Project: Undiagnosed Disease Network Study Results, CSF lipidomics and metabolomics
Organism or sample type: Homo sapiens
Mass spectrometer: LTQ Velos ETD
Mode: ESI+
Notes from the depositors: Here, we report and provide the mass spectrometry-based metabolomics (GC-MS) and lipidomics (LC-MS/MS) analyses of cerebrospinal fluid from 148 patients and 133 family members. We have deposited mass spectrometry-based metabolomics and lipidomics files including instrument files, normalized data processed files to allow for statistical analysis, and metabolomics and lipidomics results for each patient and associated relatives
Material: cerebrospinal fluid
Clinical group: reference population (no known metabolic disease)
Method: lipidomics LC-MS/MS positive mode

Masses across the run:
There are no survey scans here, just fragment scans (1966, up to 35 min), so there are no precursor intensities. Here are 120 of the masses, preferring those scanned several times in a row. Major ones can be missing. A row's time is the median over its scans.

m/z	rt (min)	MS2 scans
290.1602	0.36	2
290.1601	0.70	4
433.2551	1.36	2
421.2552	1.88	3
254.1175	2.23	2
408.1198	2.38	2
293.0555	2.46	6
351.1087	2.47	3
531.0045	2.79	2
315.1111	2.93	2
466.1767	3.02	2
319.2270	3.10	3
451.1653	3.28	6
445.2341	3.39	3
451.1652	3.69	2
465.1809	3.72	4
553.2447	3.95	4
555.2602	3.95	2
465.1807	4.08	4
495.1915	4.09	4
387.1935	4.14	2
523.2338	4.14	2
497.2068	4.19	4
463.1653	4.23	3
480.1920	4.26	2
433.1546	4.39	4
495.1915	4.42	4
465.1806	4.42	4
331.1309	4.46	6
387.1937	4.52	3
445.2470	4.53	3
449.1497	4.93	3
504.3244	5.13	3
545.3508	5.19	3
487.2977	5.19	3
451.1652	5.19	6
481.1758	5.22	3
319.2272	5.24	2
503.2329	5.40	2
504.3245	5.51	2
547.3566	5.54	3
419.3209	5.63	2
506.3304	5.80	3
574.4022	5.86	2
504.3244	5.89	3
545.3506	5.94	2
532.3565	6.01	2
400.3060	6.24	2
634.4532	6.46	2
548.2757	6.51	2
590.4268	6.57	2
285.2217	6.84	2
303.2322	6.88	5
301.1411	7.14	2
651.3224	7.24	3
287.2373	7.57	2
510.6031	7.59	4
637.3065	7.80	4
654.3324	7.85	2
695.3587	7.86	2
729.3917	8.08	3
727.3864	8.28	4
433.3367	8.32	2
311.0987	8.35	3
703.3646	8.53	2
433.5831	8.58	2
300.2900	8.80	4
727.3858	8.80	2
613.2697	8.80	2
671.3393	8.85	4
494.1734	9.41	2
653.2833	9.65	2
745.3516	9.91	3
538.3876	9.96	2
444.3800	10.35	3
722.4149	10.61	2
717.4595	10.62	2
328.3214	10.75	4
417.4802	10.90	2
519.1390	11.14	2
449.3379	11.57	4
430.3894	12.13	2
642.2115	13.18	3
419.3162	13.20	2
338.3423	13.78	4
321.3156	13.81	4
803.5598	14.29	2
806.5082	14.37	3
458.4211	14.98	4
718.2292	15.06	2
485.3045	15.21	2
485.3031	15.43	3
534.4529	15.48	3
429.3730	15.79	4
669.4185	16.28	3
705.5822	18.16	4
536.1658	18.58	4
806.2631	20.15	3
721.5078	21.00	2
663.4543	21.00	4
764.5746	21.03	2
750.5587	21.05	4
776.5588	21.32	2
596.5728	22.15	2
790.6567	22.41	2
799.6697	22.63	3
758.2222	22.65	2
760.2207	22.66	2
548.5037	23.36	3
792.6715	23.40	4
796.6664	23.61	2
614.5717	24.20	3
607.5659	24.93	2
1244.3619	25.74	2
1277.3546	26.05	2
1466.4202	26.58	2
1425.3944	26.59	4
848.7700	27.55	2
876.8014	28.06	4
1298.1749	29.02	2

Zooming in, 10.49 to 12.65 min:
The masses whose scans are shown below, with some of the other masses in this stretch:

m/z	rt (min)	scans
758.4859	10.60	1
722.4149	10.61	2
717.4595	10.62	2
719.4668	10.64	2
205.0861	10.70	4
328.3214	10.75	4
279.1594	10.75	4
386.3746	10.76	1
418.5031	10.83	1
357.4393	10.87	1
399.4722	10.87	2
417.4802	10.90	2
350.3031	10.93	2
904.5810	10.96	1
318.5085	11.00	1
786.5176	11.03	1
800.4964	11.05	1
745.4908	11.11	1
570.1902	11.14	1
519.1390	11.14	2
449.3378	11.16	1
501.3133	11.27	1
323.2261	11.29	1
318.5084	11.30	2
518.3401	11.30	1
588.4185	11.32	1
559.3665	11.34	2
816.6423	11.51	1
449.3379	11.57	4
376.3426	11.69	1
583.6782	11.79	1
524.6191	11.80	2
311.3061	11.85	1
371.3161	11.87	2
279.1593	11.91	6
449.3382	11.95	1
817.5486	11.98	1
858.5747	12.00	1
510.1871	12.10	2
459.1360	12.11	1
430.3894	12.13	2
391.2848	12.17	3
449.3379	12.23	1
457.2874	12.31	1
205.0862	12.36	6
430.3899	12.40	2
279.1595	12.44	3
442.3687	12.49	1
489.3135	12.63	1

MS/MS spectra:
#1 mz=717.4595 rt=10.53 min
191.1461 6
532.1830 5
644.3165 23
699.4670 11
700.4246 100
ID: Best ion formula, uncertain: C42H61N4O6+. A better scan would help confirm this.

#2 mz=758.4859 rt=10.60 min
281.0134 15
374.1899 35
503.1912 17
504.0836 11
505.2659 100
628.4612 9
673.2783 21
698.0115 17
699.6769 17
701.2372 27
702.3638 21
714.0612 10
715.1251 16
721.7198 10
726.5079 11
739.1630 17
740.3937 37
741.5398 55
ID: Best ion formula, uncertain: C44H64N5O6+. This ion alone may not settle the call.

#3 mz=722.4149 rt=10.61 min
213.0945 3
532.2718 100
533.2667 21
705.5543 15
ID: Tentatively Antioxidant TH-1790, Cc1cc(C(C)(C)C)c(O)c(C)c1Cn1c(=O)n(Cc2c(C)cc(C(C)(C)C)c(O)c2C)c(=O)n(Cc2c(C)cc(C(C)(C)C)c(O)c2C)c1=O (C42H57N3O6, [M+Na]+). Likely class: Benzene and substituted derivatives. A better scan would help confirm this.
Chance of each structure for C42H57N3O6 [M+Na]+:
- Antioxidant TH-1790, Cc1cc(C(C)(C)C)c(O)c(C)c1Cn1c(=O)n(Cc2c(C)cc(C(C)(C)C)c(O)c2C)c(=O)n(Cc2c(C)cc(C(C)(C)C)c(O)c2C)c1=O: 0.53
- CCc1cc(Cn2c(=O)n(Cc3cc(CC)c(O)c(C(C)(C)C)c3)c(=O)n(Cc3cc(CC)c(O)c(C(C)(C)C)c3)c2=O)cc(C(C)(C)C)c1O: 0.03
- CC(C)c1cc(Cn2c(=O)n(Cc3cc(C(C)C)c(O)c(C(C)C)c3)c(=O)n(Cc3cc(C(C)C)c(O)c(C(C)C)c3)c2=O)cc(C(C)C)c1O: 0.03
- other: 0.41

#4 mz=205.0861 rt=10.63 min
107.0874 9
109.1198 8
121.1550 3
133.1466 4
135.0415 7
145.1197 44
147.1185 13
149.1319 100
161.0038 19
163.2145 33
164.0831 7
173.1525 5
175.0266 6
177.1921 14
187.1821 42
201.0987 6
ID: Best ion formula, uncertain: C12H13O3+. A better scan would help confirm this. Some main peaks are unassigned, so the spectrum may be mixed.

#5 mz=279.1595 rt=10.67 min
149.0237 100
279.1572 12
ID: [M+H]+ of C16H22O4; a weak lead is Dibutyl phthalate, CCCCOC(=O)c1ccccc1C(=O)OCCCC or something close to it. Likely class: Benzene and substituted derivatives.

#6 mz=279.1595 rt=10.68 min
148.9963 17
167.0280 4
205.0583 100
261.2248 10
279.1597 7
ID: The ion is C16H23O4+. A better scan would help confirm this. Some main peaks are unassigned, so the spectrum may be mixed.

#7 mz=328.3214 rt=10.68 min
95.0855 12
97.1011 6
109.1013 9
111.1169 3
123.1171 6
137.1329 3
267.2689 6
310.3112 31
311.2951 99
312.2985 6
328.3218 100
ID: Neutral losses: NH3 to 311.2951, H2O to 310.3112. [M+H]+ of C20H41NO2; probably NAE 18:0, CCCCCCCCCCCCCCCCCC(=O)NCCO or a near isomer. Likely class: Organonitrogen compounds.

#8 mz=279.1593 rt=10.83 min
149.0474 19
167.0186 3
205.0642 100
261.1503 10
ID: The ion is C16H23O4+. A better scan would help confirm this. Some main peaks are unassigned, so the spectrum may be mixed.

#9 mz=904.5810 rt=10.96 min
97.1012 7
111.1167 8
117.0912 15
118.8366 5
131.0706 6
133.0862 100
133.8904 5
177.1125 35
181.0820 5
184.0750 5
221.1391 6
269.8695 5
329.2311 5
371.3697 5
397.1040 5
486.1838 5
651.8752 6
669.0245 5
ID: Low-mass fragments fit 133.0862 C6H13O3+, 131.0706 C6H11O3+, 117.0912 C6H13O2+, 111.1167 C8H15+, 97.1012 C7H13+. No formula scored well. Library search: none.

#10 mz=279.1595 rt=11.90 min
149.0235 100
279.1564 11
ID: [M+H]+ of C16H22O4; a weak lead is Dibutyl phthalate, CCCCOC(=O)c1ccccc1C(=O)OCCCC or something close to it. Likely class: Benzene and substituted derivatives.

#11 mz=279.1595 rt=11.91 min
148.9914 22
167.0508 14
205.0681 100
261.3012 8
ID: The ion is C16H23O4+. A better scan would help confirm this. Some main peaks are unassigned, so the spectrum may be mixed.

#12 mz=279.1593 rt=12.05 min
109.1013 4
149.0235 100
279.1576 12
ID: [M+H]+ of C16H22O4; a weak lead is Dibutyl phthalate, CCCCOC(=O)c1ccccc1C(=O)OCCCC or something close to it. Likely class: Benzene and substituted derivatives.

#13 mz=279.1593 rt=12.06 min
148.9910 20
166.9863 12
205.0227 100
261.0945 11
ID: The ion is C16H23O4+. A better scan would help confirm this. Some main peaks are unassigned, so the spectrum may be mixed.

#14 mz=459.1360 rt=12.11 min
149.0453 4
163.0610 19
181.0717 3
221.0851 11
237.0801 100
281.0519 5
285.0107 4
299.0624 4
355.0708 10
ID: Tentative formulas, best first: C17H31O10S2+, score 0.15. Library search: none.

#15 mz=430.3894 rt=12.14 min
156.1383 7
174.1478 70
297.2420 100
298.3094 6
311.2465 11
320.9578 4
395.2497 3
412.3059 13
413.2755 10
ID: Best ion formula, uncertain: C25H52NO4+.

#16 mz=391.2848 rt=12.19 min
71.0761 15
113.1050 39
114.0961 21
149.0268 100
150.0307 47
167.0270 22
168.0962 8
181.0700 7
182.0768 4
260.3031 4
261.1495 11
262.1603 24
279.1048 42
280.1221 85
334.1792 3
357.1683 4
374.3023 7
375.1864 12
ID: Ion C24H39O4+, likely [M+H]+ of C24H38O4; structure open. Some main peaks are unassigned, so the spectrum may be mixed.

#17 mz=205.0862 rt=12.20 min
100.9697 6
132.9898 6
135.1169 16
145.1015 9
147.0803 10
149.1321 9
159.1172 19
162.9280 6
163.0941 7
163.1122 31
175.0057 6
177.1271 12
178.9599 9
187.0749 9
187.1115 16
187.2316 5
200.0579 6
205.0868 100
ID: Neutral losses: H2O to 187.0749. Best ion formula, uncertain: C12H13O3+. A better scan would help confirm this.

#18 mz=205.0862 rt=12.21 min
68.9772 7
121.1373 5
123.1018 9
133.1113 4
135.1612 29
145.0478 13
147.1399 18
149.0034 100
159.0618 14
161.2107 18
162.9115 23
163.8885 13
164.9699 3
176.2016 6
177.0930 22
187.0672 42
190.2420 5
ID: Best ion formula, uncertain: C12H13O3+. A better scan would help confirm this. Some main peaks are unassigned, so the spectrum may be mixed.

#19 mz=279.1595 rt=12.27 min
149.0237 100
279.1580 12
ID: [M+H]+ of C16H22O4; probably Dibutyl phthalate, CCCCOC(=O)c1ccccc1C(=O)OCCCC or a near isomer. Likely class: Benzene and substituted derivatives.

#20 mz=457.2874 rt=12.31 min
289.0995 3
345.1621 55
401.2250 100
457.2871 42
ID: Neutral losses: C4H8 to 401.2250. Ion C28H42O3P+, likely [M+H]+ of C28H41O3P; structure open.
Chance of each structure for C28H41O3P [M+H]+:
- CC(C)(C)c1cc(C(C)(C)C)c2op(O)oc3c(C(C)(C)C)cc(C(C)(C)C)cc3c2c1: 0.27
- other: 0.73

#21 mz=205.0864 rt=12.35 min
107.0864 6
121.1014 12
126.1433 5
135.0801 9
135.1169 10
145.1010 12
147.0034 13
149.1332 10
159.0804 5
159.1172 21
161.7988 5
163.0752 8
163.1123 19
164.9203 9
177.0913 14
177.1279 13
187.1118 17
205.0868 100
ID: Neutral losses: CO to 177.0913, C2H2O to 163.0752, CH2O2 to 159.0804. Best ion formula, uncertain: C12H13O3+. A better scan would help confirm this.

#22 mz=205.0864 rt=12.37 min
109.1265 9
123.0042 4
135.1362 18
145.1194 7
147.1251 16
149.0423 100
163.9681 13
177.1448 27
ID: The ion is C12H13O3+. Possibly formed in the source. Some main peaks are unassigned, so the spectrum may be mixed.

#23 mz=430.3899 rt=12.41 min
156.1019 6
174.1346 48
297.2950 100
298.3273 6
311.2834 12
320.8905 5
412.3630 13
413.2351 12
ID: The ion is C25H52NO4+. A better scan would help confirm this.

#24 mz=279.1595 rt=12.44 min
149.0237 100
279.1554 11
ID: [M+H]+ of C16H22O4; a weak lead is Dibutyl phthalate, CCCCOC(=O)c1ccccc1C(=O)OCCCC or something close to it. Likely class: Benzene and substituted derivatives.

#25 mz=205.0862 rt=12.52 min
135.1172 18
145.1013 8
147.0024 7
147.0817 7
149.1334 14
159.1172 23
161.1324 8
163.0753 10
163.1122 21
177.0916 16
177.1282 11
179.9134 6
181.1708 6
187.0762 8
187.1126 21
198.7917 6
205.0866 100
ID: Neutral losses: H2O to 187.0762, CO to 177.0916, C2H2O to 163.0753. Best ion formula, uncertain: C12H13O3+. A better scan would help confirm this.

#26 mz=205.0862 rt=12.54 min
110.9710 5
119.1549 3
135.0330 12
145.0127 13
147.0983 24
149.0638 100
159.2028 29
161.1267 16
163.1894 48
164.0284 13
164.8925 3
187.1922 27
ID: Best ion formula, uncertain: C12H13O3+. A better scan would help confirm this. Some main peaks are unassigned, so the spectrum may be mixed.

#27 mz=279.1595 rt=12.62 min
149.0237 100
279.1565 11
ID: [M+H]+ of C16H22O4; a weak lead is Dibutyl phthalate, CCCCOC(=O)c1ccccc1C(=O)OCCCC or something close to it. Likely class: Benzene and substituted derivatives.

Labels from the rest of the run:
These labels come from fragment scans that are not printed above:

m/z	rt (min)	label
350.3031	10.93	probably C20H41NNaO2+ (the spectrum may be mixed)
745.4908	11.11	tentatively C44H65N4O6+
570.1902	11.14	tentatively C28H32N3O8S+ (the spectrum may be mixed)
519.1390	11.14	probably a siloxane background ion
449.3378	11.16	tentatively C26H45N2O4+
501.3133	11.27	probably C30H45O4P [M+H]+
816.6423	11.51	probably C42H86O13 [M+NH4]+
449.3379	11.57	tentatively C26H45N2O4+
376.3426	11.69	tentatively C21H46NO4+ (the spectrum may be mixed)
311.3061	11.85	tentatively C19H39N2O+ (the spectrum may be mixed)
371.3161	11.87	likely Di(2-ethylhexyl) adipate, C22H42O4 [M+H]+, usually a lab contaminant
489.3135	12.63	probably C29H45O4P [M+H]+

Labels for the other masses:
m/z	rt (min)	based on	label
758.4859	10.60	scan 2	tentatively C44H64N5O6+
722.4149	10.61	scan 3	tentatively Antioxidant TH-1790, C42H57N3O6 [M+Na]+, usually a lab contaminant
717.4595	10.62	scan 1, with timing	probably [M+NH4]+ of the molecule that gives 722.4149 (tentatively Antioxidant TH-1790), usually a lab contaminant
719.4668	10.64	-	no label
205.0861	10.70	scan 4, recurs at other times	tentatively C12H13O3+ (the spectrum may be mixed) (perhaps background, or a peak's tail)
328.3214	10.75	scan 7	likely NAE 18:0 or an isomer, C20H41NO2 [M+H]+
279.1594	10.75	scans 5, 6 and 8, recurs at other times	tentatively Dibutyl phthalate or an isomer, C16H22O4 [M+H]+, usually a lab contaminant (perhaps background, or a peak's tail)
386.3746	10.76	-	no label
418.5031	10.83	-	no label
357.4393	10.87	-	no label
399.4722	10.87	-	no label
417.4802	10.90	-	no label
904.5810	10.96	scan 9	no label
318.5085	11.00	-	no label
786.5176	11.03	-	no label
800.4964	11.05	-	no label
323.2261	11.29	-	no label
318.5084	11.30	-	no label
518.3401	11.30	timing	probably [M+NH4]+ of the molecule that gives 501.3133 (C30H45O4P)
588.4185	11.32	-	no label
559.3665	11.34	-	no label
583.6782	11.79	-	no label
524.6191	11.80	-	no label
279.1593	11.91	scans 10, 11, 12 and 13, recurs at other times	tentatively Dibutyl phthalate or an isomer, C16H22O4 [M+H]+, usually a lab contaminant (perhaps background, or a peak's tail)
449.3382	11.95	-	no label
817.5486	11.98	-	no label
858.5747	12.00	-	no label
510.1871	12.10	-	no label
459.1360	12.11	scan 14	no label
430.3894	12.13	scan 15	tentatively C25H52NO4+
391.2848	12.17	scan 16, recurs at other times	probably C24H38O4 [M+H]+ (the spectrum may be mixed) (perhaps background, or a peak's tail)
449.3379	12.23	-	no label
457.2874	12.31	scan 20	probably C28H41O3P [M+H]+
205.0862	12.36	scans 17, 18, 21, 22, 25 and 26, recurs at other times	tentatively C12H13O3+ (perhaps background, or a peak's tail)
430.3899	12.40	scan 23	probably C25H52NO4+
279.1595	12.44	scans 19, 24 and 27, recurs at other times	likely Dibutyl phthalate or an isomer, C16H22O4 [M+H]+, usually a lab contaminant (perhaps background, or a peak's tail)
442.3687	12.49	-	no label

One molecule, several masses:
- At 10.61 min, 2 masses probably come from one molecule, tentatively Antioxidant TH-1790 (C42H57N3O6), usually a lab contaminant: 722.4149 [M+Na]+ and 717.4595 [M+NH4]+.
- At 11.27 min, 2 masses probably come from one molecule, C30H45O4P: 501.3133 [M+H]+ and 518.3401 [M+NH4]+.